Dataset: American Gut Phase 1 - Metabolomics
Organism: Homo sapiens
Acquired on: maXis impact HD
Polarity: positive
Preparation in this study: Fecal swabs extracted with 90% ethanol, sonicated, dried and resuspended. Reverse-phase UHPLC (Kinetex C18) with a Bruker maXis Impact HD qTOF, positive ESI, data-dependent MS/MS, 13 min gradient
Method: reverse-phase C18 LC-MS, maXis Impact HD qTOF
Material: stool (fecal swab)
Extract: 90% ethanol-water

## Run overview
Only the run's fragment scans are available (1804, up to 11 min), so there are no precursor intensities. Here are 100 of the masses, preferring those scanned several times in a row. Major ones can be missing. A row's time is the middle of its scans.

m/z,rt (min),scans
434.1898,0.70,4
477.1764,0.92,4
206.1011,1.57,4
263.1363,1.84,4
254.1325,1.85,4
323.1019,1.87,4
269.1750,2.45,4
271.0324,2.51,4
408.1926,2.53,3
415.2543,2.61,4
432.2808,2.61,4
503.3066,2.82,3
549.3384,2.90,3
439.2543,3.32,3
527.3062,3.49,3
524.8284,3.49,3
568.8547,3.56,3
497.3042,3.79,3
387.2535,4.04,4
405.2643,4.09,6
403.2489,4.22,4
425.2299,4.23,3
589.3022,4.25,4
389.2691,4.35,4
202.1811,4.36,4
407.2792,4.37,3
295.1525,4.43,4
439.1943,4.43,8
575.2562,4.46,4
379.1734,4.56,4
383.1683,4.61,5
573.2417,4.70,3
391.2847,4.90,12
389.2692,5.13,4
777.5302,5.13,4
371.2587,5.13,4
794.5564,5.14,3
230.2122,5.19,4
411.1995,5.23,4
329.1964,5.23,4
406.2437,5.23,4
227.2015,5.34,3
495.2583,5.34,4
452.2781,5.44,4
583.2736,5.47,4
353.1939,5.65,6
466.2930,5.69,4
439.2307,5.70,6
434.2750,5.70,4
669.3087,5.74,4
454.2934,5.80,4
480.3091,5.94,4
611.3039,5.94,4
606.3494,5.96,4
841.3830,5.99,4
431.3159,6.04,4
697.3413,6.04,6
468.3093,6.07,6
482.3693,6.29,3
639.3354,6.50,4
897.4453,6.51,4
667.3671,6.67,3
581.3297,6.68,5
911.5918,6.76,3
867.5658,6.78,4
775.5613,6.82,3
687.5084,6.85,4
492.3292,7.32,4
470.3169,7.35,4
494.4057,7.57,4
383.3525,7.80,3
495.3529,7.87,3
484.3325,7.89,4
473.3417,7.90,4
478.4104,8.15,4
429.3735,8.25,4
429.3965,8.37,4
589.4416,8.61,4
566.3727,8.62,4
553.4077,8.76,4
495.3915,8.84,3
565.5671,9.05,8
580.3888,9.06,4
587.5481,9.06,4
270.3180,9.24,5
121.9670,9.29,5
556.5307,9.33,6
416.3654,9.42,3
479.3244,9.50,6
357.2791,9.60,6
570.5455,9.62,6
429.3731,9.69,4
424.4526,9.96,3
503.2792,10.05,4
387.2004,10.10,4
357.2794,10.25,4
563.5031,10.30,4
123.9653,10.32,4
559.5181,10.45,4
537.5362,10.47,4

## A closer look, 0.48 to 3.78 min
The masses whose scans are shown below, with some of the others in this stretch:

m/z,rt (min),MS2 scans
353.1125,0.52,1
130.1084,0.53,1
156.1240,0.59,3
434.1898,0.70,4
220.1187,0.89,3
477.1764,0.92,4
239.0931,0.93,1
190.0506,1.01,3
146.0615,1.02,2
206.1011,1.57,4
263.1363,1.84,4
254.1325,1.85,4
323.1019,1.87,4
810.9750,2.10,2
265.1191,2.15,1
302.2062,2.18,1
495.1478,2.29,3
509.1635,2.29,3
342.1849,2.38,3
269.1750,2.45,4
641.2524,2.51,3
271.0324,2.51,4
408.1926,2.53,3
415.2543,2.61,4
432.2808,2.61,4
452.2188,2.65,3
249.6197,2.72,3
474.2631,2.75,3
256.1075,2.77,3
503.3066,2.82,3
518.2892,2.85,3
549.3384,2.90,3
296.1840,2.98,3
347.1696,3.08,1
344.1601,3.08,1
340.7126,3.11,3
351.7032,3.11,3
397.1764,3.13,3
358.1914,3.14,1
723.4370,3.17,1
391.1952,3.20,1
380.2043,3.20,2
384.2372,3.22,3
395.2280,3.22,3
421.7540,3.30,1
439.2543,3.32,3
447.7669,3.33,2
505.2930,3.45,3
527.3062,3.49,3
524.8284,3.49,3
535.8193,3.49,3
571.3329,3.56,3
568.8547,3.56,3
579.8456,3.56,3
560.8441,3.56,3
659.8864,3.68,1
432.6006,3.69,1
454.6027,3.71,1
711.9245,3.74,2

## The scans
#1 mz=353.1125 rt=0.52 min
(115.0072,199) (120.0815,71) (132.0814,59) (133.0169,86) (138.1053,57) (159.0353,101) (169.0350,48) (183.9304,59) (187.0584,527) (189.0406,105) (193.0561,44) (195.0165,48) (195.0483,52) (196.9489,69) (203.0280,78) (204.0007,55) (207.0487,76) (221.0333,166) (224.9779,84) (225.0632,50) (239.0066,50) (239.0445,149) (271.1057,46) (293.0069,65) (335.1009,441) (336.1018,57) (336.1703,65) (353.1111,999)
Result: Low-mass fragments fit 132.0814 C9H10N+, 120.0815 C8H10N+. No formula scored well. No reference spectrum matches.

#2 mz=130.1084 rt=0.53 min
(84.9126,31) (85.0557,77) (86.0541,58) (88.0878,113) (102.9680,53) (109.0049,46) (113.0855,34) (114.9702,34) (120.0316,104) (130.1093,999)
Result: Tentative composition C4H12N5+. A better scan would help confirm this.

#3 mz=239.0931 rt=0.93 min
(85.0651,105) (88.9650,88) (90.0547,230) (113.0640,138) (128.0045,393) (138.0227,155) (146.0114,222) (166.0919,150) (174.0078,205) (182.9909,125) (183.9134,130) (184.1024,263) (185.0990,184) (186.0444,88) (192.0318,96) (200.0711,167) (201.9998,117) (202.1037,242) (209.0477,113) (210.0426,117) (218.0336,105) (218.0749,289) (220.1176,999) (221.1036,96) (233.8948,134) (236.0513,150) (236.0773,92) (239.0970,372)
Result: Low-mass fragments fit 85.0651 C5H9O+. No formula scored well. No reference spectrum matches.

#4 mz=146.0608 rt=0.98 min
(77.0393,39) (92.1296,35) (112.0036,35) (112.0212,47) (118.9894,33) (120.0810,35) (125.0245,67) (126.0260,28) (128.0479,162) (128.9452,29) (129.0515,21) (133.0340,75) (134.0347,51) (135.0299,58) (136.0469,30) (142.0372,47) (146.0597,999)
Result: Tentative composition C9H8NO+. A better scan would help confirm this.

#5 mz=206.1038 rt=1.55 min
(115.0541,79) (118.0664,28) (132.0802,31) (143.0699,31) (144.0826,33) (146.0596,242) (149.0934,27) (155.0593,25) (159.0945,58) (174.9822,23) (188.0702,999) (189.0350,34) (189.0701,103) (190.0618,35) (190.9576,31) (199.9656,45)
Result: No formula scored well. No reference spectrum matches.

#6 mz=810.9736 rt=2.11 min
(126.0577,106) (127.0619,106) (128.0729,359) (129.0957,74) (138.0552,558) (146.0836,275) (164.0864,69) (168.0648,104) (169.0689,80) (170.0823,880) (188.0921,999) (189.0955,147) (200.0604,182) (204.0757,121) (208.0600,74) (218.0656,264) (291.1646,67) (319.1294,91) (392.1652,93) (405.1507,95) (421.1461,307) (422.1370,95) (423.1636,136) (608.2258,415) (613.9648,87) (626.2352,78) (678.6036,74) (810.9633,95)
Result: Low-mass fragments fit 170.0823 C8H12NO3+, 138.0552 C7H8NO2+. No formula scored well. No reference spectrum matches.

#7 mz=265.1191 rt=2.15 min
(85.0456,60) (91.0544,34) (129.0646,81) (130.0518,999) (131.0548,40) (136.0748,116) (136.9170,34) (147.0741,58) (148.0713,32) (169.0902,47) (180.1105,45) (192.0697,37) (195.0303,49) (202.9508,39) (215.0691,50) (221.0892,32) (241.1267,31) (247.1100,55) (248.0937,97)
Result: Phenylacetylglutamine, NC(=O)CCC(NC(=O)Cc1ccccc1)C(=O)O; C13H16N2O4, [M+H]+. No standard was run.

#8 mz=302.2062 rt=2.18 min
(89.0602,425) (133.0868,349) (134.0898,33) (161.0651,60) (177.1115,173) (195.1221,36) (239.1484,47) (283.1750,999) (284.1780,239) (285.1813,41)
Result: Likely magnesium adduct ion: MgC16H31O2Na+.

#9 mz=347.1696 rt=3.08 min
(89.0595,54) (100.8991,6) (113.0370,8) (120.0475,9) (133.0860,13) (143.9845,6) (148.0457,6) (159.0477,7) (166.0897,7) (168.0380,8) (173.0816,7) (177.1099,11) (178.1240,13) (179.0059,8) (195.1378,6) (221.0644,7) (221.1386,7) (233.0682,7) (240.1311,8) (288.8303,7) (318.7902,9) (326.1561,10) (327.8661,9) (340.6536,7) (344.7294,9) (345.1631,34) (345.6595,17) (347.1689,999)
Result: Low-mass fragments fit 173.0816 C8H13O4+, 89.0595 C4H9O2+. No formula scored well. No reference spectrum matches.

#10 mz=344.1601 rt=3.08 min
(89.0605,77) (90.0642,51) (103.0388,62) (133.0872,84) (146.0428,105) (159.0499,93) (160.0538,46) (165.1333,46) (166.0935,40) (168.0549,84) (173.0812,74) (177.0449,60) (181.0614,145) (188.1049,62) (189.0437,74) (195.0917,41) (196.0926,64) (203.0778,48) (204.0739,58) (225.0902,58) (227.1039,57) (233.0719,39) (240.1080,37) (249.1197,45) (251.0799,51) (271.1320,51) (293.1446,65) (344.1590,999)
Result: Low-mass fragments fit 103.0388 C4H7O3+, 89.0605 C4H9O2+. No formula scored well. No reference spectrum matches.

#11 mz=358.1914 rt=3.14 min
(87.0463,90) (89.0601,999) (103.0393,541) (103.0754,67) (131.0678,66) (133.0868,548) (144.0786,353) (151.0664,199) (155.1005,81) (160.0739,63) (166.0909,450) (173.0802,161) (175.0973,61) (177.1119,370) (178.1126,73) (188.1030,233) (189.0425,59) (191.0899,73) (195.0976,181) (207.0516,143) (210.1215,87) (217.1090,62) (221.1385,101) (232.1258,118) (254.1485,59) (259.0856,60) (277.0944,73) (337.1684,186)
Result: Likely magnesium adduct ion: MgC10H30N4O8+.

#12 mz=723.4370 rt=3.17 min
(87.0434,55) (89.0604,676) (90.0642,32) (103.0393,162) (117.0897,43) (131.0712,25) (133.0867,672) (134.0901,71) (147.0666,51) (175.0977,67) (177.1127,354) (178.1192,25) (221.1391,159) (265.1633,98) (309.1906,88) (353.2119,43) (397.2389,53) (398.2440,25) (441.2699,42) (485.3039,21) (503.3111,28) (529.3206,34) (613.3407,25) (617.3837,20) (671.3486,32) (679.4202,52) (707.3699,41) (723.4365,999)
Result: Tentatively HO-PEG16-OH, OCCOCCOCCOCCOCCOCCOCCOCCOCCOCCOCCOCCOCCOCCOCCOCCO (C32H66O17, [M+H]+). Likely class: Organooxygen compounds.
Assigned peaks: 723.4365 precursor; 441.2699 C20H41O10+; 397.2389 C25H33O4+; 353.2119 C23H29O3+; 221.1391 C10H21O5+; 177.1127 C8H17O4+; 175.0977 C8H15O4+; 147.0666 C6H11O4+; 103.0393 C4H7O3+; 89.0604 C4H9O2+; 87.0434 C4H7O2+
Ranked candidates for C32H66O17 [M+H]+: HO-PEG16-OH, OCCOCCOCCOCCOCCOCCOCCOCCOCCOCCOCCOCCOCCOCCOCCOCCO 69%; not listed 31%

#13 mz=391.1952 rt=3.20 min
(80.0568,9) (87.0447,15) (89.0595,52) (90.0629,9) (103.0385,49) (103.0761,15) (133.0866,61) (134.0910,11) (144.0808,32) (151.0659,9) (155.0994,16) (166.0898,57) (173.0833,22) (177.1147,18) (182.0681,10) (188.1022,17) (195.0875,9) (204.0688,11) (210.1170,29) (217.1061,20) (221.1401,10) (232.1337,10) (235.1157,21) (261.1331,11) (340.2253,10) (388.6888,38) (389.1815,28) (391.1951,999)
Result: Tentative composition C16H32NaO9+. Another ion of the same compound would help confirm this.

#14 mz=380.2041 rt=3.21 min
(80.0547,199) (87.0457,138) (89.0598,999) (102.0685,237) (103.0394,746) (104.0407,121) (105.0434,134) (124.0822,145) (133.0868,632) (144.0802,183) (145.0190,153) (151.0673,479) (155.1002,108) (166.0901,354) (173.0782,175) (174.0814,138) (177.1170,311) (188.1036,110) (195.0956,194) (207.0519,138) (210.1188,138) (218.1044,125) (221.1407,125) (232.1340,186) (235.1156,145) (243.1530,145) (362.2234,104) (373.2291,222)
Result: Likely magnesium adduct ion: MgC17H30N3O5+.

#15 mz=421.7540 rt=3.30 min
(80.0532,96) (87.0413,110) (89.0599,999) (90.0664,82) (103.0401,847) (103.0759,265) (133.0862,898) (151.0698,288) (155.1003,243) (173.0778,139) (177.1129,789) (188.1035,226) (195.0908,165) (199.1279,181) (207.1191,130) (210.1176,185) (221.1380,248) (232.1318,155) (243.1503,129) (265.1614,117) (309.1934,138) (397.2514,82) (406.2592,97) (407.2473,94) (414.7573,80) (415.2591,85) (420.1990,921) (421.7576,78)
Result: Low-mass fragments fit 103.0759 C5H11O2+, 89.0599 C4H9O2+. No formula scored well. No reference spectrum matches.

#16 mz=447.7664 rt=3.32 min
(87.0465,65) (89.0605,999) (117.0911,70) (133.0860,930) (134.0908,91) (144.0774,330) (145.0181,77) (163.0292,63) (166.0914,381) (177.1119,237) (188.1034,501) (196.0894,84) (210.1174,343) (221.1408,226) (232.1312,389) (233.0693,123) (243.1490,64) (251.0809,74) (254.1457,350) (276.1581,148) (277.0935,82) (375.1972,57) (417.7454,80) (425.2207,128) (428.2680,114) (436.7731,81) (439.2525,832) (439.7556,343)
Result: Low-mass fragments fit 144.0774 C5H10N3O2+, 89.0605 C4H9O2+. No formula scored well. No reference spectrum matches.

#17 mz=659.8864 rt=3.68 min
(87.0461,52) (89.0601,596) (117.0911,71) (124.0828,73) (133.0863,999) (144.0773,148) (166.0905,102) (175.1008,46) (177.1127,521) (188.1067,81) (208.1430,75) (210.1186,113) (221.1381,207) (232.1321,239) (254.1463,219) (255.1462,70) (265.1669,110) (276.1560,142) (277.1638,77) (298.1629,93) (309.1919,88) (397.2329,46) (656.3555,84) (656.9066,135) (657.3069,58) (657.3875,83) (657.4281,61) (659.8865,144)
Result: Low-mass fragments fit 144.0773 C5H10N3O2+, 89.0601 C4H9O2+. No formula scored well. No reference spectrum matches.

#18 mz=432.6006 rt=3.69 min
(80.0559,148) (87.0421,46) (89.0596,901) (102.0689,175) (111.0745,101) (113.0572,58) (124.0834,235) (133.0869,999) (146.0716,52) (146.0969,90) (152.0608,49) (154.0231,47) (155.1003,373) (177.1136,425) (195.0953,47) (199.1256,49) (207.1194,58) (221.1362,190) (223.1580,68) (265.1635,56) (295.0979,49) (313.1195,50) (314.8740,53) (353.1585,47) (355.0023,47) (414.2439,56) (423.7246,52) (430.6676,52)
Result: Low-mass fragments fit 146.0969 C10H12N+, 146.0716 C8H8N3+, 89.0596 C4H9O2+. No formula scored well. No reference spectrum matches.

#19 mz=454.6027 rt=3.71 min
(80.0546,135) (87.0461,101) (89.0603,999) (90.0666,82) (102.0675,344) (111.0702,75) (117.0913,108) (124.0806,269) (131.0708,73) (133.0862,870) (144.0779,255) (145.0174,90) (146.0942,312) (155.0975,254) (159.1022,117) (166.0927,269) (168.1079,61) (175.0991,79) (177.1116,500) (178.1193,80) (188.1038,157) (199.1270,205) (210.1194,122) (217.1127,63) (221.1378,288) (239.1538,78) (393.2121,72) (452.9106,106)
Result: Low-mass fragments fit 159.1022 C8H15O3+, 131.0708 C6H11O3+, 117.0913 C6H13O2+, 89.0603 C4H9O2+. No formula scored well. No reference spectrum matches.

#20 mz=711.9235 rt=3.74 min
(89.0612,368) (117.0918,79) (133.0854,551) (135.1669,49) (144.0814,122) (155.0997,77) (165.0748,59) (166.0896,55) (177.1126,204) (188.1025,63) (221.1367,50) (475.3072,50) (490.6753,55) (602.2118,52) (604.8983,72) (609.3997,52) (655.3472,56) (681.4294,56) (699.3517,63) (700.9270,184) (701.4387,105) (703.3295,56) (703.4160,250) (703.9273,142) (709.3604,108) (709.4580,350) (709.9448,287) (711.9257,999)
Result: Low-mass fragments fit 144.0814 C10H10N+, 117.0918 C6H13O2+. No formula scored well. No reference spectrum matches.

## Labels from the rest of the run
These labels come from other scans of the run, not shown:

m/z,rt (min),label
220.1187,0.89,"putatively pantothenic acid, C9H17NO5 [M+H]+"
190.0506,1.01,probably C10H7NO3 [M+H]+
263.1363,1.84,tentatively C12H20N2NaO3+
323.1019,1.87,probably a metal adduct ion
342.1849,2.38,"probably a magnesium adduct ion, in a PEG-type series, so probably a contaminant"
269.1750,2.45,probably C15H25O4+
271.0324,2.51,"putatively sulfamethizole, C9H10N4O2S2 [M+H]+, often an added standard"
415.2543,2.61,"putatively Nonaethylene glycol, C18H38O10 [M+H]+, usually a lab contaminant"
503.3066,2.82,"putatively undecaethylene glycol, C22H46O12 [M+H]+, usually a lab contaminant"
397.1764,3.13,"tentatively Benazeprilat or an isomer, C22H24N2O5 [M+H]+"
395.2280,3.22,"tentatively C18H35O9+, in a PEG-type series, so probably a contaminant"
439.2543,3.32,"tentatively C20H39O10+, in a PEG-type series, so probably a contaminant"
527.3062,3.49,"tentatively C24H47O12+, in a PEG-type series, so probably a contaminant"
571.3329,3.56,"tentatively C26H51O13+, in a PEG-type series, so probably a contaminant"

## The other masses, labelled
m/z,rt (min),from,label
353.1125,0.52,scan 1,no label
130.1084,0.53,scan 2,tentatively C4H12N5+
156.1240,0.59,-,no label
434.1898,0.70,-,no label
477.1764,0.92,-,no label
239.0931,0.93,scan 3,no label
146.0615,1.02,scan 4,tentatively C9H8NO+
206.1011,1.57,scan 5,no label
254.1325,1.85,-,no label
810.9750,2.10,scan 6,no label
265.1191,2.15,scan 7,"likely Phenylacetylglutamine, C13H16N2O4 [M+H]+"
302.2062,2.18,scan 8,probably a magnesium adduct ion
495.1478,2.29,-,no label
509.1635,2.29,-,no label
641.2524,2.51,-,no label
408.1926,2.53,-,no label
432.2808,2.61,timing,"probably [M+NH4]+ of the molecule that gives 415.2543 (putatively Nonaethylene glycol), usually a lab contaminant"
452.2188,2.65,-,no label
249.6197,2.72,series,"likely an ethoxylated polymer, one of a series 44.026 Da apart in neutral mass"
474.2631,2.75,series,"likely an ethoxylated polymer, one of a series 44.026 Da apart in neutral mass"
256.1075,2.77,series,"likely an ethoxylated polymer, one of a series 44.026 Da apart in neutral mass"
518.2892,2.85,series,"likely an ethoxylated polymer, one of a series 44.026 Da apart in neutral mass"
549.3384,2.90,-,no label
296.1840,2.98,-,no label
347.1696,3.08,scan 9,no label
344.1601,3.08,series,"likely an ethoxylated polymer, one of a series 44.026 Da apart in neutral mass"
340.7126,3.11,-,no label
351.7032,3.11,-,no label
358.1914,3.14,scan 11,"probably a magnesium adduct ion, in a PEG-type series, so probably a contaminant"
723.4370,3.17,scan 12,"tentatively HO-PEG16-OH, C32H66O17 [M+H]+, usually a lab contaminant"
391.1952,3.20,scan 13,"tentatively C16H32NaO9+, in a PEG-type series, so probably a contaminant"
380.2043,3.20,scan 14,"probably a magnesium adduct ion, in a PEG-type series, so probably a contaminant"
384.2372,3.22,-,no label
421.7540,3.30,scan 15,no label
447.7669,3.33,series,"likely an ethoxylated polymer, one of a series 44.026 Da apart in neutral mass"
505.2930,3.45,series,"likely an ethoxylated polymer, one of a series 44.026 Da apart in neutral mass"
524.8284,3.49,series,"likely an ethoxylated polymer, one of a series 44.026 Da apart in neutral mass"
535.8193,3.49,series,"likely an ethoxylated polymer, one of a series 44.026 Da apart in neutral mass"
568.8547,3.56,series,"likely an ethoxylated polymer, one of a series 44.026 Da apart in neutral mass"
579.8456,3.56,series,"likely an ethoxylated polymer, one of a series 44.026 Da apart in neutral mass"
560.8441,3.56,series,"likely an ethoxylated polymer, one of a series 44.026 Da apart in neutral mass"
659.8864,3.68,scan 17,no label
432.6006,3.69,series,"likely an ethoxylated polymer, one of a series 44.026 Da apart in neutral mass"
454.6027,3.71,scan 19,no label
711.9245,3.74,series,"likely an ethoxylated polymer, one of a series 44.026 Da apart in neutral mass"

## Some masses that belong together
- At 2.61 min, 2 masses probably come from one molecule, putatively Nonaethylene glycol (C18H38O10), usually a lab contaminant: 415.2543 [M+H]+ and 432.2808 [M+NH4]+.